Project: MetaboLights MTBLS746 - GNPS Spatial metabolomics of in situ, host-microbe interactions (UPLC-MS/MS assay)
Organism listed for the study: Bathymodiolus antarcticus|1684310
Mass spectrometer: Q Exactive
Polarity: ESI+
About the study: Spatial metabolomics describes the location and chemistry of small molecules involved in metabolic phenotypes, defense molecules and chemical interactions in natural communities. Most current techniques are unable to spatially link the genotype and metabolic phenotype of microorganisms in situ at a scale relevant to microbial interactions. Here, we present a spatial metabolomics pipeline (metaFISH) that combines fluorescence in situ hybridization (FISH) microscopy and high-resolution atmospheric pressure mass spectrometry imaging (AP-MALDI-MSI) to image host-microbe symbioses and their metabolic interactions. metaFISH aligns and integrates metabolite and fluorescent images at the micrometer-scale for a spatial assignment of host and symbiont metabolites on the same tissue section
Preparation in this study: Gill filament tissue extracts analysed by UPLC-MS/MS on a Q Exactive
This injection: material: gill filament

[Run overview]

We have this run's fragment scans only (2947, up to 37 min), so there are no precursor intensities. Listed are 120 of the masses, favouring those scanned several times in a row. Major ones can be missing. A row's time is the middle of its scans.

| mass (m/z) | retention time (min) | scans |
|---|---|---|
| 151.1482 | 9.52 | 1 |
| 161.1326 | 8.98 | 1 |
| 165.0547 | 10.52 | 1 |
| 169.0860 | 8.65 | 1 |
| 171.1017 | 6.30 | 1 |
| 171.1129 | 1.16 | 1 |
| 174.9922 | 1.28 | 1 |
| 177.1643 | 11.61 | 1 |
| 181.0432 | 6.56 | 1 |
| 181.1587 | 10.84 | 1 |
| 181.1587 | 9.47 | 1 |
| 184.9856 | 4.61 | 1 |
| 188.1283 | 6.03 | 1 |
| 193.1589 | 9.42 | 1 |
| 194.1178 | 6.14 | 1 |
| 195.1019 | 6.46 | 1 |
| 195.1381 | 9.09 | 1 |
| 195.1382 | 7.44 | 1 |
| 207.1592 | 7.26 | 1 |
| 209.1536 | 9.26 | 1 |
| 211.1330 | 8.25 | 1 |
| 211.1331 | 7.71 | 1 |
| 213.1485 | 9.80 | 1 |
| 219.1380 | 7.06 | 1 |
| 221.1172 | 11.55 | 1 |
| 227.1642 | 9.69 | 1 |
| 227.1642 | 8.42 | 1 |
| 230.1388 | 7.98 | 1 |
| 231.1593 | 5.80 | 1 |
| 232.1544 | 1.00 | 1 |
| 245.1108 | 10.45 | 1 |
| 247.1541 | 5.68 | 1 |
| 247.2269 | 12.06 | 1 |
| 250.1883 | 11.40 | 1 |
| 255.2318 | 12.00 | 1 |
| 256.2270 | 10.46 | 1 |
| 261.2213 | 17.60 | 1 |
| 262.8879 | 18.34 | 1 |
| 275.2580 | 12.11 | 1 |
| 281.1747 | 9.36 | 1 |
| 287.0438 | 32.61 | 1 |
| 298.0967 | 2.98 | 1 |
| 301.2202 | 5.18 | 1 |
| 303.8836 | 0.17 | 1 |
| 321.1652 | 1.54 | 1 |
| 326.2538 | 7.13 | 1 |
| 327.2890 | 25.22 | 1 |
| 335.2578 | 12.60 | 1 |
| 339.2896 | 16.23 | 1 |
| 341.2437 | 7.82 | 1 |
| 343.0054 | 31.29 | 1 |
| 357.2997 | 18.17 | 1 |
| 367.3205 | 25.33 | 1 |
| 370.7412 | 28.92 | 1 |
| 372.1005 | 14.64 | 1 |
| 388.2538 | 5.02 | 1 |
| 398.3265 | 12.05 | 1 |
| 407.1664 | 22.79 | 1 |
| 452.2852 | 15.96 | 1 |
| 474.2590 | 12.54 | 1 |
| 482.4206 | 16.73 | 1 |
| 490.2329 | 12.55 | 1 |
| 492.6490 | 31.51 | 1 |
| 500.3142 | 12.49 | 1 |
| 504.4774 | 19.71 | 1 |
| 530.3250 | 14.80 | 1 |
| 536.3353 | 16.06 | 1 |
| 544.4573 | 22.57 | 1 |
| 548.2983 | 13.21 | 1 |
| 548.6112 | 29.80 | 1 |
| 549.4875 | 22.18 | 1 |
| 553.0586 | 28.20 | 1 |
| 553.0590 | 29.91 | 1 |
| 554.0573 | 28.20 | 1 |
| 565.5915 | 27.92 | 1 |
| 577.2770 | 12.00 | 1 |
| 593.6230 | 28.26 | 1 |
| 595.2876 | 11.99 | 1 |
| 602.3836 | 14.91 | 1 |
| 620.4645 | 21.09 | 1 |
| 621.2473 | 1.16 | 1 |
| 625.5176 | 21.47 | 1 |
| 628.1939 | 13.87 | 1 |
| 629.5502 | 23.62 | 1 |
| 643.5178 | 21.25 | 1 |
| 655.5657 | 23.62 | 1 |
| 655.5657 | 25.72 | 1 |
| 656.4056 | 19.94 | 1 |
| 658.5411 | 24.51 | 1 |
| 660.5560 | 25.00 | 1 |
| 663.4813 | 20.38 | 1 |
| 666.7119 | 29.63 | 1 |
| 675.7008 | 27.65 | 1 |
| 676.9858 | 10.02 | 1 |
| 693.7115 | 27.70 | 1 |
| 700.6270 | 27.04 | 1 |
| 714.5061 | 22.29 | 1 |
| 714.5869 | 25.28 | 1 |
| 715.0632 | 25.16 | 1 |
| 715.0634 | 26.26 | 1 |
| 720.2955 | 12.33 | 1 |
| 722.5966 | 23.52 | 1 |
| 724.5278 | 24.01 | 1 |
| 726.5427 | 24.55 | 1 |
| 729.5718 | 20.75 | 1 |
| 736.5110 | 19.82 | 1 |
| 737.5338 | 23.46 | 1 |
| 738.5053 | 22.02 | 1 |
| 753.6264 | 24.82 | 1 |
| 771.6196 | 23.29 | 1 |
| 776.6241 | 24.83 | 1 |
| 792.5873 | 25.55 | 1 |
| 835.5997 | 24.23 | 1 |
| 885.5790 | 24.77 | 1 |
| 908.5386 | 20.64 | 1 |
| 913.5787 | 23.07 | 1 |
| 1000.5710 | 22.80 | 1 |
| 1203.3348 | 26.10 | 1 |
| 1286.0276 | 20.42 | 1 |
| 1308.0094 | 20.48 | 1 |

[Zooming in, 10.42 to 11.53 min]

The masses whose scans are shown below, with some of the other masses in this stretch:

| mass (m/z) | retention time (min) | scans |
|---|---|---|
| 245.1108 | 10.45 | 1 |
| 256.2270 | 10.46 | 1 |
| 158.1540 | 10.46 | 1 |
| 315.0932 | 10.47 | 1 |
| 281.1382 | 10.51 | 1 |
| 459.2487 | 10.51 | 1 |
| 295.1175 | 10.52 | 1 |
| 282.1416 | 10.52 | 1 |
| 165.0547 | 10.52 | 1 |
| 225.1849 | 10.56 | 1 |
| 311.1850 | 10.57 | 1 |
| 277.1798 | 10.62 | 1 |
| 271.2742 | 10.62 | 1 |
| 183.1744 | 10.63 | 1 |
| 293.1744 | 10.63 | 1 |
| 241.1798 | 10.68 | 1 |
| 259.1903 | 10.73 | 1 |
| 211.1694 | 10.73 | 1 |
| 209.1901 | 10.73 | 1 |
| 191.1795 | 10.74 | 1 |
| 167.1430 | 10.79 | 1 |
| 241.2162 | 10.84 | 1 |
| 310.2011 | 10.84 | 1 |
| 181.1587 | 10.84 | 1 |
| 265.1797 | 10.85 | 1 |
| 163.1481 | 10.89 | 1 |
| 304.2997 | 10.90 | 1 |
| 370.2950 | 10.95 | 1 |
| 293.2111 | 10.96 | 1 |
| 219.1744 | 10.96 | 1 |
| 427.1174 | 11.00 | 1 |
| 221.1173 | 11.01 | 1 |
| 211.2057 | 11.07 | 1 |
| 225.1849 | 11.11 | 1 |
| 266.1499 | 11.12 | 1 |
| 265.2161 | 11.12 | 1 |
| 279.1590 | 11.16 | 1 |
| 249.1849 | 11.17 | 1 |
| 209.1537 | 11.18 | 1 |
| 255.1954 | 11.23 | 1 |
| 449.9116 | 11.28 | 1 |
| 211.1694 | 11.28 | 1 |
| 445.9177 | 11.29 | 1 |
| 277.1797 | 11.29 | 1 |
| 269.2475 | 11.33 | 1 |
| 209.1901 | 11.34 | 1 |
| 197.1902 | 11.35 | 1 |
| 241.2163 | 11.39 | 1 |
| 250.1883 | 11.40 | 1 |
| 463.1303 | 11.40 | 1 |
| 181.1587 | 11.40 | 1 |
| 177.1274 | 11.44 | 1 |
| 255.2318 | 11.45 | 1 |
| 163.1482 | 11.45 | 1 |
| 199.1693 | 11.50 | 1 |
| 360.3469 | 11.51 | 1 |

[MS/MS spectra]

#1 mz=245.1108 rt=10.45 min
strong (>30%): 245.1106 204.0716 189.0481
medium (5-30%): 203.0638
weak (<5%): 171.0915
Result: Likely formula C14H16N2S ([M+H]+, ion C14H17N2S+).
Annotated peaks:
- 171.0915 C11H11N2+
- 189.0481 C10H9N2S+
- 203.0638 C11H11N2S+
- 204.0716 C11H12N2S+•
- 245.1106 C14H17N2S+ (precursor)

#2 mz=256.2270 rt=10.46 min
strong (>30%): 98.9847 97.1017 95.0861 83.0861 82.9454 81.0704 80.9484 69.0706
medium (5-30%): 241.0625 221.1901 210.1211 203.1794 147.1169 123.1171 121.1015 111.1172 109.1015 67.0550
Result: Likely formula C15H26O2 ([M+NH4]+, ion C15H30NO2+).
Annotated peaks:
- 67.0550 C5H7+
- 69.0706 C5H9+
- 81.0704 C6H9+
- 83.0861 C6H11+
- 95.0861 C7H11+
- 97.1017 C7H13+
- 109.1015 C8H13+
- 111.1172 C8H15+
- 121.1015 C9H13+
- 123.1171 C9H15+
- 203.1794 C15H23+
- 221.1901 C15H25O+

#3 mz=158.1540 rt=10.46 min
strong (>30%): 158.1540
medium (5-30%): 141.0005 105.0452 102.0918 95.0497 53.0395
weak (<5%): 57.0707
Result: Likely formula C9H19NO ([M+H]+, ion C9H20NO+).

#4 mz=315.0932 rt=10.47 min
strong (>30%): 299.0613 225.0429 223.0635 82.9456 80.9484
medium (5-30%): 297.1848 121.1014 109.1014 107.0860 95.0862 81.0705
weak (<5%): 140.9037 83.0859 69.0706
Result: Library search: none. Formula: undetermined. By mass alone: 109.1014 C8H13+, 107.0860 C8H11+, 95.0862 C7H11+, 81.0705 C6H9+.

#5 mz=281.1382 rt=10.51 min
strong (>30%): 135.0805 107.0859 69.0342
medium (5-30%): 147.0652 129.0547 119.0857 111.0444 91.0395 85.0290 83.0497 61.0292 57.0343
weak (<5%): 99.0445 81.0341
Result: Ion formula C15H21O5+; adduct and structure open.
Chance of each structure for C15H22O6 [M+H-H2O]+:
- 0.27 Cc1ccc(C2OC(CO)C(O)C(C(O)CO)O2)cc1C
- 0.09 Cc1ccc(C2OCC(O)C(C(O)C(O)CO)O2)cc1C
- 0.07 Cc1ccc(C2OCC(O)C(C(O)C(O)CO)O2)c(C)c1
- 0.57 none of these
Annotated peaks:
- 57.0343 C3H5O+
- 61.0292 C2H5O2+
- 69.0342 C4H5O+
- 81.0341 C5H5O+
- 83.0497 C5H7O+
- 85.0290 C4H5O2+
- 91.0395 C3H7O3+
- 99.0445 C5H7O2+
- 107.0859 C8H11+
- 111.0444 C6H7O2+
- 119.0857 C9H11+
- 129.0547 C6H9O3+
- 135.0805 C9H11O+
- 147.0652 C6H11O4+

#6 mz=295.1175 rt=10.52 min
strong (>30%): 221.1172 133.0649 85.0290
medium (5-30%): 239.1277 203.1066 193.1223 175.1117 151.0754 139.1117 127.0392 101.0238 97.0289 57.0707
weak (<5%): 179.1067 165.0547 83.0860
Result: Ion formula C15H19O6+; adduct and structure open.
Annotated peaks:
- 57.0707 C4H9+
- 83.0860 C6H11+
- 85.0290 C4H5O2+
- 97.0289 C5H5O2+
- 101.0238 C4H5O3+
- 127.0392 C6H7O3+
- 133.0649 C9H9O+
- 139.1117 C9H15O+
- 151.0754 C9H11O2+
- 165.0547 C9H9O3+
- 175.1117 C12H15O+
- 179.1067 C11H15O2+
- 193.1223 C12H17O2+
- 203.1066 C13H15O2+
- 221.1172 C13H17O3+
- 239.1277 C13H19O4+

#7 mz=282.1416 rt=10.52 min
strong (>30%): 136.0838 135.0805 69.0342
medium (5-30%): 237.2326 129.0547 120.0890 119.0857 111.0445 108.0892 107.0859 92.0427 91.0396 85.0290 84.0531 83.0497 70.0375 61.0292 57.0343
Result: Ion formula C15H21O5+; adduct and structure open. What was isolated is the M+1 isotope of that ion.

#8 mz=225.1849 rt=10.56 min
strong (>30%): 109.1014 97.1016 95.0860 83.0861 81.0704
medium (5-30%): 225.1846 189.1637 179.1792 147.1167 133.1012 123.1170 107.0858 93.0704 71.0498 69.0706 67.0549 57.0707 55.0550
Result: Ion formula C14H25O2+; adduct and structure open.
Annotated peaks:
- 55.0550 C4H7+
- 57.0707 C4H9+
- 67.0549 C5H7+
- 69.0706 C5H9+
- 71.0498 C4H7O+
- 81.0704 C6H9+
- 83.0861 C6H11+
- 93.0704 C7H9+
- 95.0860 C7H11+
- 97.1016 C7H13+
- 107.0858 C8H11+
- 109.1014 C8H13+
- 123.1170 C9H15+
- 147.1167 C11H15+
- 179.1792 C13H23+
- 189.1637 C14H21+
- 225.1846 C14H25O2+ (precursor)

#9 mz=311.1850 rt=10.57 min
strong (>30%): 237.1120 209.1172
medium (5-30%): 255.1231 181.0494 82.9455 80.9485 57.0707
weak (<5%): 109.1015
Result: Tentative composition C17H27O5+. This scan alone may not settle the call.
Annotated peaks:
- 57.0707 C4H9+
- 109.1015 C8H13+
- 181.0494 C9H9O4+
- 209.1172 C12H17O3+
- 237.1120 C13H17O4+
- 255.1231 C13H19O5+

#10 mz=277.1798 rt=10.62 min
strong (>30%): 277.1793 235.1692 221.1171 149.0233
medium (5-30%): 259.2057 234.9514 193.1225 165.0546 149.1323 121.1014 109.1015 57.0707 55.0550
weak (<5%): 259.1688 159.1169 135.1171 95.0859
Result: Ion formula C17H25O3+; adduct and structure open.
Annotated peaks:
- 55.0550 C4H7+
- 57.0707 C4H9+
- 95.0859 C7H11+
- 109.1015 C8H13+
- 121.1014 C9H13+
- 135.1171 C10H15+
- 149.0233 C8H5O3+
- 149.1323 C11H17+
- 159.1169 C12H15+
- 165.0546 C9H9O3+
- 193.1225 C12H17O2+
- 221.1171 C13H17O3+
- 235.1692 C15H23O2+
- 277.1793 C17H25O3+ (precursor)

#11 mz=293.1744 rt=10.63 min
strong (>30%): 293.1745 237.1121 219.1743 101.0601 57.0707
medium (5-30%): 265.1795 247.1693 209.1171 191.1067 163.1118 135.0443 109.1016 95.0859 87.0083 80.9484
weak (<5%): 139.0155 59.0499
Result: Ion formula C17H25O4+; adduct and structure open.
Annotated peaks:
- 57.0707 C4H9+
- 59.0499 C3H7O+
- 87.0083 C3H3O3+
- 95.0859 C7H11+
- 101.0601 C5H9O2+
- 109.1016 C8H13+
- 135.0443 C8H7O2+
- 163.1118 C11H15O+
- 191.1067 C12H15O2+
- 209.1171 C12H17O3+
- 219.1743 C15H23O+
- 237.1121 C13H17O4+
- 247.1693 C16H23O2+
- 293.1745 C17H25O4+ (precursor)

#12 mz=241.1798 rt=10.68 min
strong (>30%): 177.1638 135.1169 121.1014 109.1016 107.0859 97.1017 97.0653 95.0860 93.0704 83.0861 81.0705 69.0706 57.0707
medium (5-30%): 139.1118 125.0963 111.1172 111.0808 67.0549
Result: Ion formula C14H25O3+; adduct and structure open.
Annotated peaks:
- 57.0707 C4H9+
- 67.0549 C5H7+
- 69.0706 C5H9+
- 81.0705 C6H9+
- 83.0861 C6H11+
- 93.0704 C7H9+
- 95.0860 C7H11+
- 97.0653 C6H9O+
- 97.1017 C7H13+
- 107.0859 C8H11+
- 109.1016 C8H13+
- 111.0808 C7H11O+
- 111.1172 C8H15+
- 121.1014 C9H13+
- 125.0963 C8H13O+
- 135.1169 C10H15+
- 139.1118 C9H15O+
- 177.1638 C13H21+

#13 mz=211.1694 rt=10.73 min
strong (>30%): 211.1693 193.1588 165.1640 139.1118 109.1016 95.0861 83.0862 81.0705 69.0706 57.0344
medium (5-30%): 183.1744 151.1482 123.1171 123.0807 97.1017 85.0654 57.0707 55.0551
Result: Ion formula C13H23O2+; adduct and structure open.
Annotated peaks:
- 55.0551 C4H7+
- 57.0344 C3H5O+
- 57.0707 C4H9+
- 69.0706 C5H9+
- 81.0705 C6H9+
- 83.0862 C6H11+
- 85.0654 C5H9O+
- 95.0861 C7H11+
- 97.1017 C7H13+
- 109.1016 C8H13+
- 123.0807 C8H11O+
- 123.1171 C9H15+
- 139.1118 C9H15O+
- 151.1482 C11H19+
- 165.1640 C12H21+
- 183.1744 C12H23O+
- 193.1588 C13H21O+
- 211.1693 C13H23O2+ (precursor)

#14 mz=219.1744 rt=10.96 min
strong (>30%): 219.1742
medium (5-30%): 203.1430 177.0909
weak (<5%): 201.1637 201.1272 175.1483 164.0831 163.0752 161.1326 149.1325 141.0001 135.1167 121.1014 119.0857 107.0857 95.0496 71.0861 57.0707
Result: Ion formula C15H23O+; adduct and structure open.

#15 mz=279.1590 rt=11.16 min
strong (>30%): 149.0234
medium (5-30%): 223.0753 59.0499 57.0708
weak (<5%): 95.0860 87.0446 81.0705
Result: Likely formula C16H22O4 ([M+H]+, ion C16H23O4+). Class: Benzene and substituted derivatives.
Annotated peaks:
- 57.0708 C4H9+
- 59.0499 C3H7O+
- 81.0705 C6H9+
- 87.0446 C4H7O2+
- 95.0860 C7H11+
- 149.0234 C8H5O3+

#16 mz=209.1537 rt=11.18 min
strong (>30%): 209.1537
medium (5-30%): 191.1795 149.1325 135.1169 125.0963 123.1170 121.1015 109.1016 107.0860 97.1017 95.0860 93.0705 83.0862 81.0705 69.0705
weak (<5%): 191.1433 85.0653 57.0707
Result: Ion formula C13H21O2+; adduct and structure open.
Annotated peaks:
- 57.0707 C4H9+
- 69.0705 C5H9+
- 81.0705 C6H9+
- 83.0862 C6H11+
- 85.0653 C5H9O+
- 93.0705 C7H9+
- 95.0860 C7H11+
- 97.1017 C7H13+
- 107.0860 C8H11+
- 109.1016 C8H13+
- 121.1015 C9H13+
- 123.1170 C9H15+
- 125.0963 C8H13O+
- 135.1169 C10H15+
- 149.1325 C11H17+
- 191.1433 C13H19O+
- 209.1537 C13H21O2+ (precursor)

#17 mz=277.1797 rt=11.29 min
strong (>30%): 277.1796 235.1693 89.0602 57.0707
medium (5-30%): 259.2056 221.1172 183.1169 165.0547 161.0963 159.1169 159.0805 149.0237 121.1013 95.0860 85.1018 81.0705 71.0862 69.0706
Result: Ion formula C17H25O3+; adduct and structure open.
Annotated peaks:
- 57.0707 C4H9+
- 69.0706 C5H9+
- 71.0862 C5H11+
- 81.0705 C6H9+
- 85.1018 C6H13+
- 95.0860 C7H11+
- 121.1013 C9H13+
- 149.0237 C8H5O3+
- 159.0805 C11H11O+
- 159.1169 C12H15+
- 161.0963 C11H13O+
- 165.0547 C9H9O3+
- 183.1169 C14H15+
- 221.1172 C13H17O3+
- 235.1693 C15H23O2+
- 277.1796 C17H25O3+ (precursor)

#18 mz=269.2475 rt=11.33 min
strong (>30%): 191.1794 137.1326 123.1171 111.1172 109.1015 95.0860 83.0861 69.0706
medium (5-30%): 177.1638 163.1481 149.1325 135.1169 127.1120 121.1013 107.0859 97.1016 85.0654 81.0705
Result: Likely formula C17H32O2 ([M+H]+, ion C17H33O2+).
Chance of each structure for C17H32O2 [M+H]+:
- 0.16 CC(O)CC1C(C)(O)CCC2C(C)(C)CCCC21C
- 0.84 none of these
Annotated peaks:
- 69.0706 C5H9+
- 81.0705 C6H9+
- 83.0861 C6H11+
- 85.0654 C5H9O+
- 95.0860 C7H11+
- 97.1016 C7H13+
- 107.0859 C8H11+
- 109.1015 C8H13+
- 111.1172 C8H15+
- 121.1013 C9H13+
- 123.1171 C9H15+
- 127.1120 C8H15O+
- 135.1169 C10H15+
- 137.1326 C10H17+
- 191.1794 C14H23+

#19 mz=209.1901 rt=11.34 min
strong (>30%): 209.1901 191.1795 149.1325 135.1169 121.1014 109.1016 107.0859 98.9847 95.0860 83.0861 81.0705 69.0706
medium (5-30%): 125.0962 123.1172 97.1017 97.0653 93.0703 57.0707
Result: Ion formula C14H25O+; adduct and structure open. Class: Fatty Acyls.
Annotated peaks:
- 57.0707 C4H9+
- 69.0706 C5H9+
- 81.0705 C6H9+
- 83.0861 C6H11+
- 93.0703 C7H9+
- 95.0860 C7H11+
- 97.0653 C6H9O+
- 97.1017 C7H13+
- 107.0859 C8H11+
- 109.1016 C8H13+
- 121.1014 C9H13+
- 123.1172 C9H15+
- 125.0962 C8H13O+
- 135.1169 C10H15+
- 149.1325 C11H17+
- 191.1795 C14H23+
- 209.1901 C14H25O+ (precursor)

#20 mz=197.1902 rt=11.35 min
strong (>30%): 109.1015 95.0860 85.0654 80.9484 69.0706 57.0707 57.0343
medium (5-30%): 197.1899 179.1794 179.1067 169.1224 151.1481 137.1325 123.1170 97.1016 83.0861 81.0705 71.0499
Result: Likely formula C13H24O ([M+H]+, ion C13H25O+).
Annotated peaks:
- 57.0343 C3H5O+
- 57.0707 C4H9+
- 69.0706 C5H9+
- 71.0499 C4H7O+
- 81.0705 C6H9+
- 83.0861 C6H11+
- 85.0654 C5H9O+
- 95.0860 C7H11+
- 97.1016 C7H13+
- 109.1015 C8H13+
- 123.1170 C9H15+
- 137.1325 C10H17+
- 151.1481 C11H19+
- 179.1794 C13H23+
- 197.1899 C13H25O+ (precursor)

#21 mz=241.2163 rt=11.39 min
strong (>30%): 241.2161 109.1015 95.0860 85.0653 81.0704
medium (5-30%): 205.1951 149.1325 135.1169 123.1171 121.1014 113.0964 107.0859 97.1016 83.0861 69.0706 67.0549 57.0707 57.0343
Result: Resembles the [M+H]+ spectrum of FA 18:1 (m/z 283.2632); the precursor differs by -C3H6. (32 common, 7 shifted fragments) Ion C15H29O2+, neutral C15H28O2. Likely change: C3H6 fewer (shorter chain).
Annotated peaks:
- 57.0343 C3H5O+
- 57.0707 C4H9+
- 67.0549 C5H7+
- 69.0706 C5H9+
- 81.0704 C6H9+
- 83.0861 C6H11+
- 85.0653 C5H9O+
- 95.0860 C7H11+
- 97.1016 C7H13+
- 107.0859 C8H11+
- 109.1015 C8H13+
- 113.0964 C7H13O+
- 121.1014 C9H13+
- 123.1171 C9H15+
- 205.1951 C15H25+
- 241.2161 C15H29O2+ (precursor)

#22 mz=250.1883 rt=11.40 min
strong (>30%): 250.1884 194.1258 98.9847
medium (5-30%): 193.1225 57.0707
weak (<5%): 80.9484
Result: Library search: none. Formula: undetermined. Mass differences fit C4H8 to 194.1258. By mass alone: 57.0707 C4H9+.

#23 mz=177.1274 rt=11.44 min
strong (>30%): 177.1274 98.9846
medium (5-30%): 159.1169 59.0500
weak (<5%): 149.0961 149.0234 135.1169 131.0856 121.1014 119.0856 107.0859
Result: Ion formula C12H17O+; adduct and structure open.

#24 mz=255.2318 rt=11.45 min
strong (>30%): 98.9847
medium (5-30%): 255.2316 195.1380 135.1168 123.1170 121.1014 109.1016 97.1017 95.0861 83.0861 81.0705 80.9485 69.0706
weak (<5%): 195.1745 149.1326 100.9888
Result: Ion formula C16H31O2+; adduct and structure open. Some main peaks are unassigned, so the spectrum may be mixed.

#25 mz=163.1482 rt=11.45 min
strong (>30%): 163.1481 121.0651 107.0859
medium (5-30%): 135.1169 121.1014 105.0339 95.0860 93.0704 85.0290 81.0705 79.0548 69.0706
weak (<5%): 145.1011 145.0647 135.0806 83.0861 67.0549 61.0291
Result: Ion formula C12H19+; adduct and structure open.
Annotated peaks:
- 67.0549 C5H7+
- 69.0706 C5H9+
- 79.0548 C6H7+
- 81.0705 C6H9+
- 83.0861 C6H11+
- 93.0704 C7H9+
- 95.0860 C7H11+
- 107.0859 C8H11+
- 121.1014 C9H13+
- 135.1169 C10H15+
- 163.1481 C12H19+ (precursor)

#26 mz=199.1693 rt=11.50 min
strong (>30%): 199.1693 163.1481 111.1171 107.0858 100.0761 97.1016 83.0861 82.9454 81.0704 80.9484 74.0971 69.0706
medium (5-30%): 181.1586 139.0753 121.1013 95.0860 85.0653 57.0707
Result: Likely formula C12H22O2 ([M+H]+, ion C12H23O2+).
Annotated peaks:
- 57.0707 C4H9+
- 69.0706 C5H9+
- 81.0704 C6H9+
- 83.0861 C6H11+
- 85.0653 C5H9O+
- 95.0860 C7H11+
- 97.1016 C7H13+
- 107.0858 C8H11+
- 111.1171 C8H15+
- 121.1013 C9H13+
- 163.1481 C12H19+
- 181.1586 C12H21O+
- 199.1693 C12H23O2+ (precursor)

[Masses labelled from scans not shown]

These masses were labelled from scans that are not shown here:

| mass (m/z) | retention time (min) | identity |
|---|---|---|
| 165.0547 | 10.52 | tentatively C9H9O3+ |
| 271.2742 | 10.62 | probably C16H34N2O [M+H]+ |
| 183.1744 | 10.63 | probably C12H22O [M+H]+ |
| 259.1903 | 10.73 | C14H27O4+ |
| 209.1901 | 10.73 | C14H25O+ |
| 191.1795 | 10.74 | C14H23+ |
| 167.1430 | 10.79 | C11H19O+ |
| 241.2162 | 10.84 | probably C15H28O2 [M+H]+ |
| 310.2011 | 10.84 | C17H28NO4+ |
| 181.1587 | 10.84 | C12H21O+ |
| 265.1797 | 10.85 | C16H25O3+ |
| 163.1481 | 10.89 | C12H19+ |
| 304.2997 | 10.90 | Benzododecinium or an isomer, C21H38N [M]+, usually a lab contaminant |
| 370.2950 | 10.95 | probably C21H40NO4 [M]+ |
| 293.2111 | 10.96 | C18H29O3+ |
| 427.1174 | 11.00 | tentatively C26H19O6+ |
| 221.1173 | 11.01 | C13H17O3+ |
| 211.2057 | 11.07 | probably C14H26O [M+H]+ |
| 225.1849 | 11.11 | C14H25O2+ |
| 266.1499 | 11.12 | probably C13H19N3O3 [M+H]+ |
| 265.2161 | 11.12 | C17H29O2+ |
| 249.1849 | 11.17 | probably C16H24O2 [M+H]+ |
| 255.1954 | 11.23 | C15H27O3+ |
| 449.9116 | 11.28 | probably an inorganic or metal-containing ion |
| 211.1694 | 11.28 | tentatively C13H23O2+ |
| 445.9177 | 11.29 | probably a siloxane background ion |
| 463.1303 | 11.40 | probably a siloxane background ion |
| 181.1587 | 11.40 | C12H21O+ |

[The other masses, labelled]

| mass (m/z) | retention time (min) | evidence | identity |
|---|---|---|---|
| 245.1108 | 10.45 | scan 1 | probably C14H16N2S [M+H]+ |
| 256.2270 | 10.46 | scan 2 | probably C15H26O2 [M+NH4]+ |
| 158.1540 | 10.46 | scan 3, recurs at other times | probably C9H19NO [M+H]+ (perhaps background, or a peak's tail) |
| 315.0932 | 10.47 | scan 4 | unlabelled |
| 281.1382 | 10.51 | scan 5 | C15H21O5+ |
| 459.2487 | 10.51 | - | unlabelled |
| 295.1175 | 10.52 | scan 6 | C15H19O6+ |
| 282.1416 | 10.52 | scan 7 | perhaps an isotope peak of C15H21O5+ |
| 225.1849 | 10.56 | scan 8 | C14H25O2+ |
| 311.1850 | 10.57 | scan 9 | tentatively C17H27O5+ |
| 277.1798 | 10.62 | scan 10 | C17H25O3+ |
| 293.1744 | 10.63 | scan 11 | C17H25O4+ |
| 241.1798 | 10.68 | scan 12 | C14H25O3+ |
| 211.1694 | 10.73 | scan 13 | C13H23O2+ |
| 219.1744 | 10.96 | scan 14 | probably C15H23O+ |
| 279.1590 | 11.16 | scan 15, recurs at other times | probably C16H22O4 [M+H]+ (perhaps background, or a peak's tail) |
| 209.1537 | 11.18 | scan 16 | C13H21O2+ |
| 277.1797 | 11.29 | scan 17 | C17H25O3+ |
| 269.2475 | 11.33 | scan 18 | probably C17H32O2 [M+H]+ |
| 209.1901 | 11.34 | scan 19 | C14H25O+ |
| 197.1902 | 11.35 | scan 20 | probably C13H24O [M+H]+ |
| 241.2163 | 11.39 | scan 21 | probably C15H28O2 [M+H]+ |
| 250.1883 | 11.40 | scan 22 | unlabelled |
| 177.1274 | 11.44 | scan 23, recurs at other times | probably C12H17O+ (perhaps background, or a peak's tail) |
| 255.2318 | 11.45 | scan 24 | probably C16H31O2+ (the spectrum may be mixed) |
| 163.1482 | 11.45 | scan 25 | C12H19+ |
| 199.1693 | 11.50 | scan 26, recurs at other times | probably C12H22O2 [M+H]+ (perhaps background, or a peak's tail) |
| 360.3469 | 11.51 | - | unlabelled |